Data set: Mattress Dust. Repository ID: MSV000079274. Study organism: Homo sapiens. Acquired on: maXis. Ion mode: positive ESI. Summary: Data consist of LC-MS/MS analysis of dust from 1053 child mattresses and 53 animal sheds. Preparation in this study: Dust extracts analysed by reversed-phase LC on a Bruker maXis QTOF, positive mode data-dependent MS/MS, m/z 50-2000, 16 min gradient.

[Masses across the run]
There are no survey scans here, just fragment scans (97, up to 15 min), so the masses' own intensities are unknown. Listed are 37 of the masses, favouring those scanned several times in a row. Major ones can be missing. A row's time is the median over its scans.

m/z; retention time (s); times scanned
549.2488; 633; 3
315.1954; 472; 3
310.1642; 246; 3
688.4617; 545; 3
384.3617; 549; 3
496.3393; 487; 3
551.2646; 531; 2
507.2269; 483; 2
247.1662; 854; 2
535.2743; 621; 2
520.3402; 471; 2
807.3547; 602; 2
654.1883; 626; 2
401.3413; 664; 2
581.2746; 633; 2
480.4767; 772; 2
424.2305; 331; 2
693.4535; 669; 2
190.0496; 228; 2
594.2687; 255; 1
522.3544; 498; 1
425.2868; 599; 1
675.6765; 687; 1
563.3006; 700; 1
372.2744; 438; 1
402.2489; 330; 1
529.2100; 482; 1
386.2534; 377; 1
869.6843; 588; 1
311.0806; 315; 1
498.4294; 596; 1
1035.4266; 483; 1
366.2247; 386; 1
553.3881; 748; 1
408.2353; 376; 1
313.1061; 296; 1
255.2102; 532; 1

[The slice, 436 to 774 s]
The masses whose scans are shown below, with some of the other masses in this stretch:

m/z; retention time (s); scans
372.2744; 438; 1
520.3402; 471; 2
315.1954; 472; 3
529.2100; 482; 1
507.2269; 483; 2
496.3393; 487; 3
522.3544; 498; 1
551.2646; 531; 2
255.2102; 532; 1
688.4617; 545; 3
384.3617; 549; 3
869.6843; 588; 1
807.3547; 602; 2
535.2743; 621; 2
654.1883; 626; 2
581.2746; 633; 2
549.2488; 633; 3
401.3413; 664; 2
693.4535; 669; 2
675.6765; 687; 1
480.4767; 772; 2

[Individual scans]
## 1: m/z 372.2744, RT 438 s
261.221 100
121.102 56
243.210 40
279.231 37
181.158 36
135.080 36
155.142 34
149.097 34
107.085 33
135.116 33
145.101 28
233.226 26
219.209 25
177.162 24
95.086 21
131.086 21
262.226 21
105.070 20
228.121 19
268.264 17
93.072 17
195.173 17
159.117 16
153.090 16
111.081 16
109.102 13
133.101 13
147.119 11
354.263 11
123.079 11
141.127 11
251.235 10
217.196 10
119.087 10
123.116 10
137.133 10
Likely formula C20H37NO5 ([M+H]+, ion C20H38NO5+). Class: Carboxylic acids and derivatives.
Structure candidates for C20H37NO5 [M+H]+, most likely first:
  CCCCCCCCC(O)C1CCC(CCCCC(=O)NCC(=O)O)O1 (in silico) (0.13)
  not listed (0.87)
Peaks:
  95.086 C7H11+
  105.070 C8H9+
  107.085 C8H11+
  109.102 C8H13+
  111.081 C7H11O+
  121.102 C9H13+
  123.079 C8H11O+
  123.116 C9H15+
  131.086 C10H11+
  133.101 C10H13+
  135.080 C9H11O+
  135.116 C10H15+
  137.133 C10H17+
  141.127 C9H17O+
  145.101 C11H13+
  149.097 C10H13O+
  153.090 C9H13O2+
  155.142 C10H19O+
  159.117 C12H15+
  177.162 C13H21+
  181.158 C12H21O+
  195.173 C13H23O+
  219.209 C16H27+
  228.121 C11H18NO4+
  233.226 C17H29+
  243.210 C18H27+
  251.235 C17H31O+
  261.221 C18H29O+
  268.264 C17H34NO+
  279.231 C18H31O2+ (C2H7NO3 lost)
  354.263 C20H36NO4+ (H2O lost)

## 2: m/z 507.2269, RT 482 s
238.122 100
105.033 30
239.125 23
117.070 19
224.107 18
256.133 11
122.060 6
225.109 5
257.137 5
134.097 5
[M+H]+, C32H30N2O4, O=C(NC(COC(=O)C(Cc1ccccc1)NC(=O)c1ccccc1)Cc1ccccc1)c1ccccc1, Asperphenamate [level 2]. Class: Carboxylic acids and derivatives.
Peaks:
  105.033 C7H5O+ benzoyl
  117.070 C9H9+
  122.060 C7H8NO+ from *NC(=O)c1ccccc1
  134.097 C9H12N+
  224.107 C15H14NO+ from *C(Cc1ccccc1)NC(=O)c1ccccc1
  238.122 C16H16NO+ from *CC(Cc1ccccc1)NC(=O)c1ccccc1
  256.133 C16H18NO2+

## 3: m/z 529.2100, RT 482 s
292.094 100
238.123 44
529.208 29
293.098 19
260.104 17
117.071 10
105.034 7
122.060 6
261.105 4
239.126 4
Elutes with scan 2, and the two masses fit one molecule, C32H30N2O4, as [M+H]+ there and [M+Na]+ here. Level 3: C32H30N2O4 | [M+Na]+ | Asperphenamate or isomer | O=C(NC(COC(=O)C(Cc1ccccc1)NC(=O)c1ccccc1)Cc1ccccc1)c1ccccc1. Compound class: Organic acids and derivatives > Carboxylic acids and derivatives.
Peaks:
  105.034 C7H5O+
  117.071 C9H9+
  122.060 C7H8NO+
  529.208 precursor

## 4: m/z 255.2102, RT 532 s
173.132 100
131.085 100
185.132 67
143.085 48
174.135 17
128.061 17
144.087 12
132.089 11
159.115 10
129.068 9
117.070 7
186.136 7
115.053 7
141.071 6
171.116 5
Composition C19H27+; not identified further.
Structure candidates, most likely first:
  18-Norabieta-8,11,13-trien-4-ol, CC(C)c1ccc2c(c1)CCC1C(C)(O)CCCC21C as [M+H-H2O]+ (0.31)
  CC1=CCCC2(C)c3ccc(C(C)C)cc3CCC12 as [M+H]+ (in silico) (0.06)
  CC1=CCC2(C)c3ccc(C(C)C)cc3CCC2C1 as [M+H]+ (0.04)
  not listed (0.59)
Peaks:
  115.053 C9H7+
  117.070 C9H9+
  129.068 C10H9+
  131.085 C10H11+
  141.071 C11H9+
  143.085 C11H11+
  159.115 C12H15+ (C7H12 lost)
  171.116 C13H15+ (C6H12 lost)
  173.132 C13H17+ (C6H10 lost)
  185.132 C14H17+ (C5H10 lost)

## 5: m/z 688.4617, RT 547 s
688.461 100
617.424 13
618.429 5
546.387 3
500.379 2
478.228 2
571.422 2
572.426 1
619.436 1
Likely formula C35H63N5O7 ([M+Na]+, ion C35H63N5NaO7+). Class: Peptidomimetics.
Structure candidates for C35H63N5O7 [M+Na]+, most likely first:
  CCCCCCCC(C)CC(C)C1OC(=O)C(C)NC(=O)C(C)NC(=O)C(CC(C)C)NC(=O)C(C(C)C)NC(=O)CNC(=O)C1C (in silico) (0.14)
  CC(C)CCCCC(C)(C)CCCC1CC(=O)NCC(=O)NC(C(C)C)C(=O)NC(CC(C)C)C(=O)NC(C)C(=O)NC(C)C(=O)O1 (0.08)
  not listed (0.78)
Peaks:
  478.228 C20H33N5NaO7+
  688.461 precursor

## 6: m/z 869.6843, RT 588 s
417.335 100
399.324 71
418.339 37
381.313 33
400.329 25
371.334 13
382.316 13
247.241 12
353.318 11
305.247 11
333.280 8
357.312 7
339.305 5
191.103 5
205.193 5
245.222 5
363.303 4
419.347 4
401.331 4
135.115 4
Composition C54H93O8+; not identified further. Class: Prenol lipids.
Peaks:
  135.115 C10H15+
  205.193 C15H25+
  247.241 C18H31+
  305.247 C20H33O2+
  333.280 C22H37O2+
  339.305 C25H39+
  353.318 C26H41+
  357.312 C25H41O+
  363.303 C27H39+
  371.334 C26H43O+
  381.313 C27H41O+
  399.324 C27H43O2+
  417.335 C27H45O3+
  419.347 C27H47O3+

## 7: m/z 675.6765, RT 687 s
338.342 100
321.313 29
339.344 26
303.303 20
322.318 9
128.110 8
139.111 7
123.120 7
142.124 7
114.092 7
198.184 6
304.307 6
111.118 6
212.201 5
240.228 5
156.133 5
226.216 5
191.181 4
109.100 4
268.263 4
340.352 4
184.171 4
Composition C44H87N2O2+; not identified further. Class: Fatty Acyls.
Peaks:
  109.100 C8H13+
  111.118 C8H15+
  114.092 C6H12NO+
  139.111 C9H15O+
  142.124 C8H16NO+
  191.181 C14H23+
  198.184 C12H24NO+
  212.201 C13H26NO+
  226.216 C14H28NO+
  268.263 C17H34NO+
  321.313 C22H41O+
  338.342 C22H44NO+

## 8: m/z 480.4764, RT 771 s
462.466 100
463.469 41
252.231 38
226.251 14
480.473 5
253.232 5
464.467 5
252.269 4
Composition C31H62NO2+; not identified further.
Peaks:
  226.251 C15H32N+
  252.231 C16H30NO+
  252.269 C17H34N+
  462.466 C31H60NO+ (H2O lost)
  480.473 precursor

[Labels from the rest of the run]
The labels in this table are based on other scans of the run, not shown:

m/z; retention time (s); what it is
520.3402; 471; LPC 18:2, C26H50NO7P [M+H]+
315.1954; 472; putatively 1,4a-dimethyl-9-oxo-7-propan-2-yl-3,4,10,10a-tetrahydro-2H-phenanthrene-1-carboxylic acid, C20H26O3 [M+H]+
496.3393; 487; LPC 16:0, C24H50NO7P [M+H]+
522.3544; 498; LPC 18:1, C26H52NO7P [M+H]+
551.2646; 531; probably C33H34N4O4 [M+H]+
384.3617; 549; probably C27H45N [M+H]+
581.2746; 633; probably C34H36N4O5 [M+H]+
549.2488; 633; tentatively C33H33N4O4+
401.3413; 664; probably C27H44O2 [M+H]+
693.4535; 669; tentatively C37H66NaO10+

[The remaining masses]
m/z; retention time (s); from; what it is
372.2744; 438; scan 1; probably C20H37NO5 [M+H]+
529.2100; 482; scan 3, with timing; probably [M+Na]+ of the molecule that gives 507.2269 (putatively Asperphenamate)
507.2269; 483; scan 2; putatively Asperphenamate, C32H30N2O4 [M+H]+
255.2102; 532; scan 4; C19H27+
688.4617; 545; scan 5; probably C35H63N5O7 [M+Na]+
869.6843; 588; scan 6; C54H93O8+
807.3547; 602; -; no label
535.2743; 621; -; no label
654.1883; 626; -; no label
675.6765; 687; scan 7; C44H87N2O2+
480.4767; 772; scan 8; C31H62NO2+

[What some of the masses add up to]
- At 483 s, 2 masses probably come from one molecule, putatively Asperphenamate (C32H30N2O4): 507.2269 [M+H]+ and 529.2100 [M+Na]+.